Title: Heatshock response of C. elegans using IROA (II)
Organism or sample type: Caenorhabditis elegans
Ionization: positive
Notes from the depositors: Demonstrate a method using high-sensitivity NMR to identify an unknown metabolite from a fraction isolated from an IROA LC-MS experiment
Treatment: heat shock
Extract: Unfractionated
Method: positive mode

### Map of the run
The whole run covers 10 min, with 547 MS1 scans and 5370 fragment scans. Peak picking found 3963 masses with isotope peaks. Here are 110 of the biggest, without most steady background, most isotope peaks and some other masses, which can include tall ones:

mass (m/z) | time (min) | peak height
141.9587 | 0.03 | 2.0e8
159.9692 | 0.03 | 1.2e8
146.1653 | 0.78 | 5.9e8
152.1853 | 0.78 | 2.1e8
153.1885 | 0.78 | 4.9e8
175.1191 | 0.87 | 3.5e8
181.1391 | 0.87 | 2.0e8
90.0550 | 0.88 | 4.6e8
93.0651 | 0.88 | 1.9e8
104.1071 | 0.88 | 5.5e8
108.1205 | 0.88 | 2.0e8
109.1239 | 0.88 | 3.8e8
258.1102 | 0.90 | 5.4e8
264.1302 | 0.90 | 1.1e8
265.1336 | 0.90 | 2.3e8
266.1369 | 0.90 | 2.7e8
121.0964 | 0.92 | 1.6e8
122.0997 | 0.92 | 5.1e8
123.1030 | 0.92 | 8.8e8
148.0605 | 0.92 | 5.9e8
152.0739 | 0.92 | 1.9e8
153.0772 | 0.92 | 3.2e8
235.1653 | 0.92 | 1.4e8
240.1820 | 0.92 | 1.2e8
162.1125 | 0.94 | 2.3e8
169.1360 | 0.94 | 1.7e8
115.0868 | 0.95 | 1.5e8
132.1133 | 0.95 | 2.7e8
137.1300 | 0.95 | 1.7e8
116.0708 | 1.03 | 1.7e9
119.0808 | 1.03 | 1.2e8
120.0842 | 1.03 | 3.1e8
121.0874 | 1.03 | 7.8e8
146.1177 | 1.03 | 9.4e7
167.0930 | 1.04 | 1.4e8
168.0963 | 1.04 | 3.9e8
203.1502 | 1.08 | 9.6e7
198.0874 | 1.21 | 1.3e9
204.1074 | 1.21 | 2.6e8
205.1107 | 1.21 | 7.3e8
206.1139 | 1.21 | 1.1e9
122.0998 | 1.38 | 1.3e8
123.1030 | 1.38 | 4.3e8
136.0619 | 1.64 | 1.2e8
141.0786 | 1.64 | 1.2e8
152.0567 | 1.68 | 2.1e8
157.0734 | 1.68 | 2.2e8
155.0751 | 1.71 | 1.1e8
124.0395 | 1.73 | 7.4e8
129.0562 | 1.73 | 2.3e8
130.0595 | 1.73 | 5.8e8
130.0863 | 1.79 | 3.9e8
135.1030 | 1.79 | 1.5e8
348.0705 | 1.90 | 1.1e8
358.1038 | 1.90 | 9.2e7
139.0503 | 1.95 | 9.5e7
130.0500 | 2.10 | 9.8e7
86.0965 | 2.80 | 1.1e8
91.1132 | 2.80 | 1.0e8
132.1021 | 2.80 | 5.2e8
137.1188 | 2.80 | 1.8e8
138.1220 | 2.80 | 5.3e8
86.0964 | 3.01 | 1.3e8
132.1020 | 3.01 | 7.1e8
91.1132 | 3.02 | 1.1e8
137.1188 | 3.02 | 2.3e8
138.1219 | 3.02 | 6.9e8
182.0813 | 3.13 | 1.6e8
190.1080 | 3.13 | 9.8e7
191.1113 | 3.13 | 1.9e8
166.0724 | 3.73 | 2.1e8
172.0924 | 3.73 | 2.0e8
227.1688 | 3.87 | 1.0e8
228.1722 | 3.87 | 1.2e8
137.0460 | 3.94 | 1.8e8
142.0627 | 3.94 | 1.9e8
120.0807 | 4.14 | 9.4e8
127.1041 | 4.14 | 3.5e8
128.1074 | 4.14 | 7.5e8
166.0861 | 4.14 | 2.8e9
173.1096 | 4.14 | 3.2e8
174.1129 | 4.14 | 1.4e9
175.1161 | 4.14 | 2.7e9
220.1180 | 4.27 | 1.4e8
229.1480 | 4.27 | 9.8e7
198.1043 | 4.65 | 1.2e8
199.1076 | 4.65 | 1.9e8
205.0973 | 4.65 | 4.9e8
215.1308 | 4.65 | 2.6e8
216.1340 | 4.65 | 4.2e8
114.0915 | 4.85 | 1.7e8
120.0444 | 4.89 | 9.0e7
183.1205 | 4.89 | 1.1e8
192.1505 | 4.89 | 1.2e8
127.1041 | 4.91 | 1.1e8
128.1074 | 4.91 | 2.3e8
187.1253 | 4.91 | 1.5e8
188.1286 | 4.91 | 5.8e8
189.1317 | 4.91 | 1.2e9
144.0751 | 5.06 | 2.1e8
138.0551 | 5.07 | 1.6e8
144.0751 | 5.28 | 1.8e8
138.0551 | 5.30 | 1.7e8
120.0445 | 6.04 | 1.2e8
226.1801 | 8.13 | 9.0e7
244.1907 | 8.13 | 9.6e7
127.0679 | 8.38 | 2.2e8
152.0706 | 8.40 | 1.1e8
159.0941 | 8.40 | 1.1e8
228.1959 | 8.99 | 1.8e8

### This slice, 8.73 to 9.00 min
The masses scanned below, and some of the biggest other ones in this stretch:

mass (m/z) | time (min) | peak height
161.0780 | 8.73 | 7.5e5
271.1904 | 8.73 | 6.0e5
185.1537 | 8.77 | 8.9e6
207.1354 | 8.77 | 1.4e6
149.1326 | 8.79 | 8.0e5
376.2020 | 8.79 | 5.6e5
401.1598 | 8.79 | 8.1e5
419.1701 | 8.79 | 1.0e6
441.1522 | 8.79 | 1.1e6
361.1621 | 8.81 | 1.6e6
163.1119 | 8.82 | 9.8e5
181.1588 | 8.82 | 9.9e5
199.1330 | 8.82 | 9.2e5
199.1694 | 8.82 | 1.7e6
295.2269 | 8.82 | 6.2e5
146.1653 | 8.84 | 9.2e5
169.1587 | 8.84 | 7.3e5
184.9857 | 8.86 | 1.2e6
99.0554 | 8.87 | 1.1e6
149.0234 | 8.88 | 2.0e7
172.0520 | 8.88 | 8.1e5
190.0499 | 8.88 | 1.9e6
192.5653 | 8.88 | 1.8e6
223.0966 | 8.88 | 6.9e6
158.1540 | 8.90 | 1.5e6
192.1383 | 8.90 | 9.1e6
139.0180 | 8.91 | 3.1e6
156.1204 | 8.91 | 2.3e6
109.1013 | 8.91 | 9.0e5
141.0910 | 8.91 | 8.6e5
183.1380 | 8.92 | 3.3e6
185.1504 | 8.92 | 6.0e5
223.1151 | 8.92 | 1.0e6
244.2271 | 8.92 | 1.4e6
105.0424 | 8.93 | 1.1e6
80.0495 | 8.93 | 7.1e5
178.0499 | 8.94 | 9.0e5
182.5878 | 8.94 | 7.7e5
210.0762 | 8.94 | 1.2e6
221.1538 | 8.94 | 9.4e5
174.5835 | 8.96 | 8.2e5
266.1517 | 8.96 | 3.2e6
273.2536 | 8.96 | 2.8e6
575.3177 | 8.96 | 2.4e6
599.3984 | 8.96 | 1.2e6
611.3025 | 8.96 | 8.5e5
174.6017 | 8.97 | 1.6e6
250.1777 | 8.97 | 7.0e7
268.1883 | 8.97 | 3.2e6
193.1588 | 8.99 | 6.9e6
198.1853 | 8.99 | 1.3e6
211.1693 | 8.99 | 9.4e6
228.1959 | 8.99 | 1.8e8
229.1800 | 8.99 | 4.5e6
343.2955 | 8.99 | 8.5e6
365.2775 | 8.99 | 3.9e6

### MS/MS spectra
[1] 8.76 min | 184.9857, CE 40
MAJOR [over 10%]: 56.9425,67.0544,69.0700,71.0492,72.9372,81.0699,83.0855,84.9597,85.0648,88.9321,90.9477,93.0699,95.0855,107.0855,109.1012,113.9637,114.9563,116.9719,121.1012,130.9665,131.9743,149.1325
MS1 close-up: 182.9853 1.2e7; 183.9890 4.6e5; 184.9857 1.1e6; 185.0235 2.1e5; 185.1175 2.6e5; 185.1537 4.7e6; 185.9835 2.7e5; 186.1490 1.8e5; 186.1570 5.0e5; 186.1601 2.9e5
Unassigned. The spectrum may be mixed.

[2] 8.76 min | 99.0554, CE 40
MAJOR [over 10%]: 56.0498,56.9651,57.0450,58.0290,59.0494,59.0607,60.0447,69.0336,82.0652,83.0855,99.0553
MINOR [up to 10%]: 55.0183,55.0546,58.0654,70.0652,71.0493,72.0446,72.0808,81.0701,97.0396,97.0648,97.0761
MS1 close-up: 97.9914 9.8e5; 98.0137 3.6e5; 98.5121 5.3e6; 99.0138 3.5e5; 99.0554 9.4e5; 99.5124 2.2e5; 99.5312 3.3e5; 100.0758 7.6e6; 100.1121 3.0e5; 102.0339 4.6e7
Ion formula C4H7N2O+; adduct and structure open. (p = 0.97).
Assigned peaks: 99.0553 precursor; 72.0446 C3H6NO+ loss of HCN; 60.0447 C2H6NO+ loss of C2HN; 58.0290 C2H4NO+ loss of C2H3N; 57.0450 C2H5N2+ loss of C2H2O; 56.0498 C3H6N+ loss of HNCO; 55.0183 C3H3O+ loss of CH4N2

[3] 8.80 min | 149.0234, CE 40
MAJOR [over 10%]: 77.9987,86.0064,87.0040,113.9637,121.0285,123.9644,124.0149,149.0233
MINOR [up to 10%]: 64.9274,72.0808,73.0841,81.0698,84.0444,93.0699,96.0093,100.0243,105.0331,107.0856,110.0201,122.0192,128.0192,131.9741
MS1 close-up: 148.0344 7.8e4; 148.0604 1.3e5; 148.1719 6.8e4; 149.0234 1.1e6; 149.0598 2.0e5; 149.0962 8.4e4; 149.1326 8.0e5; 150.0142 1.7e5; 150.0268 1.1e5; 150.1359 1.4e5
Best ion formula, uncertain: C8H5O3+. Possibly formed in the source. Much of the strong signal is not assigned to this ion.

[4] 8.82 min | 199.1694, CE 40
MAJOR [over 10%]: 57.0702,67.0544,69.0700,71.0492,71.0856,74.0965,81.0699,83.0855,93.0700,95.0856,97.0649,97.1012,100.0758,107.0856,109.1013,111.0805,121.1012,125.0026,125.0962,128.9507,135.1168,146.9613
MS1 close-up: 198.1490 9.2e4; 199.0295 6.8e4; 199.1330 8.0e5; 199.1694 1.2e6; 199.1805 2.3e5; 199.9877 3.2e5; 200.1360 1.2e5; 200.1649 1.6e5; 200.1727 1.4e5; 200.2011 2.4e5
Ion formula C12H23O2+; adduct and structure open. (p = 1.00).
Assigned peaks: 135.1168 C10H15+; 125.0962 C8H13O+ loss of C4H10O; 121.1012 C9H13+; 111.0805 C7H11O+ loss of C5H12O; 109.1013 C8H13+ loss of C4H10O2; 107.0856 C8H11+; 97.1012 C7H13+ loss of C5H10O2; 97.0649 C6H9O+ loss of C6H14O; 95.0856 C7H11+ loss of C5H12O2; 93.0700 C7H9+; 83.0855 C6H11+ loss of C6H12O2; 81.0699 C6H9+ loss of C6H14O2; 71.0856 C5H11+ loss of C7H12O2; 71.0492 C4H7O+ loss of C8H16O; 69.0700 C5H9+ loss of C7H14O2; 67.0544 C5H7+ loss of C7H16O2; 57.0702 C4H9+ loss of C8H14O2

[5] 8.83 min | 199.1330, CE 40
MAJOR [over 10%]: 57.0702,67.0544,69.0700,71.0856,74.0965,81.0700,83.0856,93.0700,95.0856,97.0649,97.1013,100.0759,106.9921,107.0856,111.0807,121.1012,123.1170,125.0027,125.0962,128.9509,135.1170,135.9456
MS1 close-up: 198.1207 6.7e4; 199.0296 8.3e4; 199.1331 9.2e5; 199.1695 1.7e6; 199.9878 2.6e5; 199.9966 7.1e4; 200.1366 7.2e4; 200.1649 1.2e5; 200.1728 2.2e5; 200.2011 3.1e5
Ion formula C11H19O3+; adduct and structure open. (p = 0.99).
Assigned peaks: 135.1170 C10H15+ loss of CH2O2 + H2O; 125.0962 C8H13O+ loss of C3H6O2; 123.1170 C9H15+ loss of C2H4O3; 121.1012 C9H13+ loss of C2H6O3; 111.0807 C7H11O+ loss of C4H8O2; 107.0856 C8H11+ loss of C3H8O3; 97.1013 C7H13+ loss of C4H6O3; 97.0649 C6H9O+ loss of C5H10O2; 95.0856 C7H11+ loss of C4H8O3; 93.0700 C7H9+ loss of C4H10O3; 83.0856 C6H11+ loss of C5H8O3; 81.0700 C6H9+ loss of C5H10O3; 71.0856 C5H11+ loss of C6H8O3; 69.0700 C5H9+ loss of C6H10O3; 67.0544 C5H7+ loss of C6H12O3; 57.0702 C4H9+ loss of C7H10O3

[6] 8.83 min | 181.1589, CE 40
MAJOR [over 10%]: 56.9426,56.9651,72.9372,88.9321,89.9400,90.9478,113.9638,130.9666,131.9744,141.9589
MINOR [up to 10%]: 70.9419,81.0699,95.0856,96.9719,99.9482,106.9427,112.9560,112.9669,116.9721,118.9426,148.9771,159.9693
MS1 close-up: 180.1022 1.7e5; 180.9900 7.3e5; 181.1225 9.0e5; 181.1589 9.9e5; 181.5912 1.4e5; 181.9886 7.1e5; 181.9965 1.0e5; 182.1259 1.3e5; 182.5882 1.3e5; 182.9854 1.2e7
Best ion formula, uncertain: C12H21O+. Another ion of the same compound would help confirm this. Much of the strong signal is not assigned to this ion. The spectrum may be mixed.

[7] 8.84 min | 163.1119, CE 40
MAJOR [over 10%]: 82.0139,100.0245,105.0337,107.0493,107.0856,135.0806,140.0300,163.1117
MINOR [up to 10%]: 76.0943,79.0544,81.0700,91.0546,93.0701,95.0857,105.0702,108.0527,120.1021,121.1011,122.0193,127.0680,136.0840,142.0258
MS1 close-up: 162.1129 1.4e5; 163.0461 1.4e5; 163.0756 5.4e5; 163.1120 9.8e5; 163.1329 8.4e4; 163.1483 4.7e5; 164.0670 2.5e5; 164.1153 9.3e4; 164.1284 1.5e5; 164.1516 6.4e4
Best ion formula, uncertain: C11H15O+. Possibly formed in the source. (p = 0.86) The spectrum may be mixed.
Assigned peaks: 163.1117 precursor; 135.0806 C9H11O+ loss of C2H4; 121.1011 C9H13+ loss of C2H2O; 107.0856 C8H11+ loss of C3H4O; 107.0493 C7H7O+ loss of C4H8; 105.0702 C8H9+ loss of C3H6O; 105.0337 C7H5O+ loss of C4H10; 95.0857 C7H11+ loss of C4H4O; 93.0701 C7H9+ loss of C4H6O; 91.0546 C7H7+ loss of C4H8O; 81.0700 C6H9+ loss of C5H6O; 79.0544 C6H7+ loss of C5H8O

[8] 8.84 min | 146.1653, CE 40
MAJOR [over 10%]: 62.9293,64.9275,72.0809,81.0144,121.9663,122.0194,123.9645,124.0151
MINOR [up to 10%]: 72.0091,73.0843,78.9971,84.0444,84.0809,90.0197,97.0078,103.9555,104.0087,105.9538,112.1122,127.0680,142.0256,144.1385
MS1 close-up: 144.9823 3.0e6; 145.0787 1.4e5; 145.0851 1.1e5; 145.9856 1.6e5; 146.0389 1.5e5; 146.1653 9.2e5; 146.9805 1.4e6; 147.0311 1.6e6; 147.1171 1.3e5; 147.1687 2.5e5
Low-mass fragments fit 72.0809 C4H10N+.

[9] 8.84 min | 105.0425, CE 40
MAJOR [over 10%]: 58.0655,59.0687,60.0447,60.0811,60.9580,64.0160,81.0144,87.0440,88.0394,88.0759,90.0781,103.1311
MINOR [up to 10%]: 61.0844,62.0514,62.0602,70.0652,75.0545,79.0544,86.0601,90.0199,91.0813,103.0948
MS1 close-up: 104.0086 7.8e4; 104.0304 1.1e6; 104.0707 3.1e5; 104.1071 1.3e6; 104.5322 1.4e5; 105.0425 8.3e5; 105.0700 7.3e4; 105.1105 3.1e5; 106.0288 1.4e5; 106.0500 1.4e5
Best ion formula, uncertain: C4H6N2Na+. Another ion of the same compound would help confirm this.

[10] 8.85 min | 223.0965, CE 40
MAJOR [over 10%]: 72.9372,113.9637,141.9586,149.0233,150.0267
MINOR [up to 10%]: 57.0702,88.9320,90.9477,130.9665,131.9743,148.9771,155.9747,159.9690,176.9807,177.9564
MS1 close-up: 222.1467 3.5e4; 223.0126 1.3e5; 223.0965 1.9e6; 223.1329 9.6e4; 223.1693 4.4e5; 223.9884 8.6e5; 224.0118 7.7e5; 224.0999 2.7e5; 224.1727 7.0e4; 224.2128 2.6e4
Likely Diethyl phthalate, CCOC(=O)c1ccccc1C(=O)OCC or a close isomer (C12H14O4, [M+H]+). (p = 0.76). Class: Benzene and substituted derivatives.
Assigned peaks: 149.0233 C8H5O3+ loss of C4H10O
Structure candidates for C12H14O4 [M+H]+, most likely first: Diethyl phthalate, CCOC(=O)c1ccccc1C(=O)OCC (0.44); not listed (0.56)

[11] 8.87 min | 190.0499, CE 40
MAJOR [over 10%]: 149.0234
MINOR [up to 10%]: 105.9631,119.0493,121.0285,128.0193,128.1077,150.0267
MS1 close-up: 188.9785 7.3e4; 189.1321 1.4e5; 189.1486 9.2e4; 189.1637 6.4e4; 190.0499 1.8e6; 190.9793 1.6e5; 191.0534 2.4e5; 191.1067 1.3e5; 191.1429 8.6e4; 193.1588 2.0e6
Ion formula C10H8NO3+; adduct and structure open. (p = 0.99).
Assigned peaks: 149.0234 C8H5O3+ loss of C2H3N; 121.0285 C7H5O2+ loss of C3H3NO; 119.0493 C8H7O+ loss of C2HNO2

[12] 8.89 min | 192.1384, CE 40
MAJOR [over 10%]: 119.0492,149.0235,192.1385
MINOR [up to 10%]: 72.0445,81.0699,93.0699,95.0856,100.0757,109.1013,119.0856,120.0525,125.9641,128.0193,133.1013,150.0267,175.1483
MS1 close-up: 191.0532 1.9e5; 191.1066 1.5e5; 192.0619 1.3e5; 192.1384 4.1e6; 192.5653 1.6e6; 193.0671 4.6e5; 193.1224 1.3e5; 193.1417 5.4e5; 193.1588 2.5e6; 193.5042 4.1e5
Ion formula C12H18NO+; adduct and structure open. (p = 0.99).
Assigned peaks: 192.1385 precursor; 119.0492 C8H7O+ loss of C4H11N; 100.0757 C5H10NO+ loss of C7H8; 95.0856 C7H11+ loss of C5H7NO; 72.0445 C3H6NO+ loss of C9H12

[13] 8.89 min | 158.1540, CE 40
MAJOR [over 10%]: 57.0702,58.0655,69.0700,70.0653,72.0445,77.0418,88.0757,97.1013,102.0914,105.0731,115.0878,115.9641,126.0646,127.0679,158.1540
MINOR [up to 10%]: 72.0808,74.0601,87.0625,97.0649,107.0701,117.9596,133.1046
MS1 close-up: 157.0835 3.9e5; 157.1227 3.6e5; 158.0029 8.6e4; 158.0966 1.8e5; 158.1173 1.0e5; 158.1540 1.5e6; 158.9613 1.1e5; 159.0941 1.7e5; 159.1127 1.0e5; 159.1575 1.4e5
Best ion formula, uncertain: C9H20NO+.

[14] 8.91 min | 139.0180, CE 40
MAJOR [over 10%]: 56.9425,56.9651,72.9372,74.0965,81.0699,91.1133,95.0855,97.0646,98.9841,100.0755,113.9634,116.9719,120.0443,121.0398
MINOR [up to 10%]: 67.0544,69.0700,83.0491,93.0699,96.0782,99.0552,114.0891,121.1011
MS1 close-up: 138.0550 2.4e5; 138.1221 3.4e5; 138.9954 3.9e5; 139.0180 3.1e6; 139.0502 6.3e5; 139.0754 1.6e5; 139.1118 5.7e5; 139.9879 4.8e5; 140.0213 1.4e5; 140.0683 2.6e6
No annotation.

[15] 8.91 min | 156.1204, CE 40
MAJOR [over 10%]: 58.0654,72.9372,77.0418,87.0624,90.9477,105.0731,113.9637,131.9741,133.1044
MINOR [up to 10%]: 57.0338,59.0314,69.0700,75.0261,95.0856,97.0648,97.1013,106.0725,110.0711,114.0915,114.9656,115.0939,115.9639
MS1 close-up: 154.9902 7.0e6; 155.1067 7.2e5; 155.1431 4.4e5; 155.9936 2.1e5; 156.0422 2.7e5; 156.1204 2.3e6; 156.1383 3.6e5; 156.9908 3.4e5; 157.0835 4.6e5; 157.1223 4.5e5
Not annotated.

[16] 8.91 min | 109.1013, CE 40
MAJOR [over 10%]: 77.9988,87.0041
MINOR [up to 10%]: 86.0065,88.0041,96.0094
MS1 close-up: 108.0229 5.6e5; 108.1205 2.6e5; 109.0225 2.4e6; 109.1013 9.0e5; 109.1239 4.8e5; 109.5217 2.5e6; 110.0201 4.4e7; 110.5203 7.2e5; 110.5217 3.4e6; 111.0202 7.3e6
Ion formula C8H13+; adduct and structure open. Possibly formed in the source. Much of the strong signal is not assigned to this ion. The spectrum may be mixed.

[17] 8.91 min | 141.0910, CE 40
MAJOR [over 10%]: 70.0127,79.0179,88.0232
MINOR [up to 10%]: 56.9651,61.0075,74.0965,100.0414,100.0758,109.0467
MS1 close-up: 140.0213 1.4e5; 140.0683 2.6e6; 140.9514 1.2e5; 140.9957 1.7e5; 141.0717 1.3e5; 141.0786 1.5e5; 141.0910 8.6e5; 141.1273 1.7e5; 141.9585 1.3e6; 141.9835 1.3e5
Ion C8H13O2+, likely [M+H]+ of C8H12O2; structure open. (p = 0.91).
Assigned peaks: 79.0179 C5H3O+
Structure candidates for C8H12O2 [M+H]+, most likely first: 2E,5-Hexadienyl acetate, C=CCC=CCOC(C)=O (0.13); not listed (0.87)

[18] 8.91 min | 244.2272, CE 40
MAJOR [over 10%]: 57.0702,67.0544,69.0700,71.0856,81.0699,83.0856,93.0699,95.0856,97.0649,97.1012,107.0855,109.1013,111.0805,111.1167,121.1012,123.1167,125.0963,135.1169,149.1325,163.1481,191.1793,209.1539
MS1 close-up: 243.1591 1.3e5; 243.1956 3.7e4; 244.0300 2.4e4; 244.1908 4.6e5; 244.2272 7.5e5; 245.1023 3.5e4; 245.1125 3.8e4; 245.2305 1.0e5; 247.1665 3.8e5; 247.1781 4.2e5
Ion C14H30NO2+, likely [M+H]+ of C14H29NO2; structure open. (p = 0.80). Class: Fatty Acyls.
Assigned peaks: 191.1793 C14H23+ loss of 2 H2O + NH3; 163.1481 C12H19+; 149.1325 C11H17+; 125.0963 C8H13O+; 123.1167 C9H15+; 121.1012 C9H13+; 111.1167 C8H15+ loss of C6H15NO2; 111.0805 C7H11O+; 109.1013 C8H13+; 107.0855 C8H11+; 97.1012 C7H13+ loss of C7H17NO2; 97.0649 C6H9O+; 95.0856 C7H11+; 93.0699 C7H9+; 83.0856 C6H11+ loss of C8H19NO2; 81.0699 C6H9+; 71.0856 C5H11+ loss of C9H19NO2; 69.0700 C5H9+ loss of C9H21NO2; 67.0544 C5H7+; 57.0702 C4H9+ loss of C10H21NO2

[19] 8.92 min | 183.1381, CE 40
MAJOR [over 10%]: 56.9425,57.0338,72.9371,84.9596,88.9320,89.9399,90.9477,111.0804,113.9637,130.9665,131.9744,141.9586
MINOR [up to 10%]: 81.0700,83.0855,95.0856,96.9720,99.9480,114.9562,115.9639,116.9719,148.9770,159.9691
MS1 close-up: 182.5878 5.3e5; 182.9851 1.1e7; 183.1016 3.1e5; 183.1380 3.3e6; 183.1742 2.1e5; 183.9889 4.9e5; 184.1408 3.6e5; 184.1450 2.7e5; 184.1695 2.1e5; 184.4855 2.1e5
Best ion formula, uncertain: C11H19O2+. This spectrum alone may not be enough to confirm it. Much of the strong signal is not assigned to this ion. The spectrum may be mixed.

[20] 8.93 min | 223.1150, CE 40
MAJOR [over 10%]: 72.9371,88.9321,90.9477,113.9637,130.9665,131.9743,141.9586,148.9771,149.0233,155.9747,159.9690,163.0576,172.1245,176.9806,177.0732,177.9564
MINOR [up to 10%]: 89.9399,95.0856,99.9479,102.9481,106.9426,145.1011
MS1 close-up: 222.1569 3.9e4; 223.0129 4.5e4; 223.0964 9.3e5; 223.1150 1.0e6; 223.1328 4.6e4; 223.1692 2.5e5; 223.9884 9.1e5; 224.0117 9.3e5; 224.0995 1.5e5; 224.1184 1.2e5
Best ion formula, uncertain: C13H19OS+. This spectrum alone may not be enough to confirm it. Much of the strong signal is not assigned to this ion. The spectrum may be mixed.

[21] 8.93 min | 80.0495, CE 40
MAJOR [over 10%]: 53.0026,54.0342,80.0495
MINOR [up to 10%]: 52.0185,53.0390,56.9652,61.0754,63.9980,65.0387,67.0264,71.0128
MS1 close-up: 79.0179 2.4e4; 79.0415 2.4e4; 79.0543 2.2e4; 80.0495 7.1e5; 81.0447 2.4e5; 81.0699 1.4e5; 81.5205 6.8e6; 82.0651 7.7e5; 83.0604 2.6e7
Best ion formula, uncertain: C5H6N+. This spectrum alone may not be enough to confirm it.

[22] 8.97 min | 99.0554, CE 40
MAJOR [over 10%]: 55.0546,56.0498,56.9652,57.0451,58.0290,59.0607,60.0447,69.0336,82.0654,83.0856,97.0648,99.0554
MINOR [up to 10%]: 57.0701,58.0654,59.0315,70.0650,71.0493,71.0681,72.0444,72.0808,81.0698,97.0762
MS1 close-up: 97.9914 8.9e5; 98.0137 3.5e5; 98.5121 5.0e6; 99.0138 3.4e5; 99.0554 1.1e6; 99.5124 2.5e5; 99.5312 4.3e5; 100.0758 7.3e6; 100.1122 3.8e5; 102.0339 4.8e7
Ion formula C4H7N2O+; adduct and structure open. (p = 0.97).
Assigned peaks: 99.0554 precursor; 72.0444 C3H6NO+ loss of HCN; 60.0447 C2H6NO+ loss of C2HN; 58.0290 C2H4NO+ loss of C2H3N; 57.0451 C2H5N2+ loss of C2H2O; 56.0498 C3H6N+ loss of HNCO

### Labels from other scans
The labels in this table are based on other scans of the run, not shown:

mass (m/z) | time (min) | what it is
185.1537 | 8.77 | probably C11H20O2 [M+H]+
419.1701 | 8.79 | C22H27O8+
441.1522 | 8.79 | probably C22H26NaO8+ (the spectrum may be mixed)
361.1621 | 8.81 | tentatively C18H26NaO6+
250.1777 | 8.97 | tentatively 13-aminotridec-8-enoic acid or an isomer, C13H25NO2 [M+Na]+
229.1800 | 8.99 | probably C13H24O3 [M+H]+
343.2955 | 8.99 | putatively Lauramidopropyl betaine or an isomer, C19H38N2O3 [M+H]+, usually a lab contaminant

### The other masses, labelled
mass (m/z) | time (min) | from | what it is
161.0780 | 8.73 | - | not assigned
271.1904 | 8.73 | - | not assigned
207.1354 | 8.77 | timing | probably [M+Na]+ of the molecule that gives 185.1537 (C11H20O2)
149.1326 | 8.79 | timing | probably [M+H-2H2O]+ of the molecule that gives 185.1537 (C11H20O2)
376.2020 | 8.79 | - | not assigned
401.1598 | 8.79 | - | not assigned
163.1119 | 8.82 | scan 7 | tentatively C11H15O+ (the spectrum may be mixed)
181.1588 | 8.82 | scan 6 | tentatively C12H21O+ (the spectrum may be mixed)
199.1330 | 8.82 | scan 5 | C11H19O3+
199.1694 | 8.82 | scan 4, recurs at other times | C12H23O2+ (perhaps background, or a peak's tail)
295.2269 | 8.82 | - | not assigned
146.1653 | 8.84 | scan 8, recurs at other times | not assigned (perhaps background, or a peak's tail)
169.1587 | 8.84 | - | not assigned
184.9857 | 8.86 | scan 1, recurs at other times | not assigned (perhaps background, or a peak's tail)
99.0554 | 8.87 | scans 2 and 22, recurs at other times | C4H7N2O+ (perhaps background, or a peak's tail)
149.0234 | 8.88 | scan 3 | tentatively C8H5O3+ (the spectrum may be mixed)
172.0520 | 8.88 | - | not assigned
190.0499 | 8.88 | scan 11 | C10H8NO3+
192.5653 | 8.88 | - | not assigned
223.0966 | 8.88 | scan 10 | likely Diethyl phthalate or an isomer, C12H14O4 [M+H]+, usually a lab contaminant
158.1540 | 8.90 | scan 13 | tentatively C9H20NO+
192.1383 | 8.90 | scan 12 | C12H18NO+
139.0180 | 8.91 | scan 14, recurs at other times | not assigned (perhaps background, or a peak's tail)
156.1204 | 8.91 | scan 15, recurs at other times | not assigned (perhaps background, or a peak's tail)
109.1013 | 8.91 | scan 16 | probably C8H13+ (the spectrum may be mixed)
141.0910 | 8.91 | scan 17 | probably C8H12O2 [M+H]+
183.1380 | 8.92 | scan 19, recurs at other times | tentatively C11H19O2+ (the spectrum may be mixed) (perhaps background, or a peak's tail)
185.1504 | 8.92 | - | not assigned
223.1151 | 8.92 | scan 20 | tentatively C13H19OS+ (the spectrum may be mixed)
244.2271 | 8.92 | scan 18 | probably C14H29NO2 [M+H]+
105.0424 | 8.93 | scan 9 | tentatively C4H6N2Na+
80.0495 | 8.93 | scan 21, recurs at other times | tentatively C5H6N+ (perhaps background, or a peak's tail)
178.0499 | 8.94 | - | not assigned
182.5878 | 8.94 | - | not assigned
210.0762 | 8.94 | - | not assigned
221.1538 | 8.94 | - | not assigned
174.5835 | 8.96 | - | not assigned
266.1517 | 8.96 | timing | probably [M+K]+ of the molecule that gives 250.1777 (tentatively 13-aminotridec-8-enoic acid or an isomer)
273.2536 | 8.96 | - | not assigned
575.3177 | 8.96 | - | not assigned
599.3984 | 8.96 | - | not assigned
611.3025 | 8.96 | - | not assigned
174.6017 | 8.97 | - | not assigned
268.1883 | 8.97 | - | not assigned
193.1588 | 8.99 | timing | probably [M+H-2H2O]+ of the molecule that gives 229.1800 (C13H24O3)
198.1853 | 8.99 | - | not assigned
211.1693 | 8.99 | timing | probably [M+H-H2O]+ of the molecule that gives 229.1800 (C13H24O3)
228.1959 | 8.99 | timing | probably [M+H]+ of the molecule that gives 250.1777 (tentatively 13-aminotridec-8-enoic acid or an isomer)
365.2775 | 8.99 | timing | probably [M+Na]+ of the molecule that gives 343.2955 (putatively Lauramidopropyl betaine or an isomer), usually a lab contaminant

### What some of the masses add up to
- At 8.77 min, 3 masses probably come from one molecule, C11H20O2: 185.1537 [M+H]+, 207.1354 [M+Na]+ and 149.1326 [M+H-2H2O]+.
- At 8.97 min, 3 masses probably come from one molecule, tentatively 13-aminotridec-8-enoic acid or an isomer (C13H25NO2): 250.1777 [M+Na]+, 228.1959 [M+H]+ and 266.1517 [M+K]+.
- At 8.99 min, 2 masses probably come from one molecule, putatively Lauramidopropyl betaine or an isomer (C19H38N2O3), usually a lab contaminant: 343.2955 [M+H]+ and 365.2775 [M+Na]+.
- At 8.99 min, 3 masses probably come from one molecule, C13H24O3: 229.1800 [M+H]+, 211.1693 [M+H-H2O]+ and 193.1588 [M+H-2H2O]+.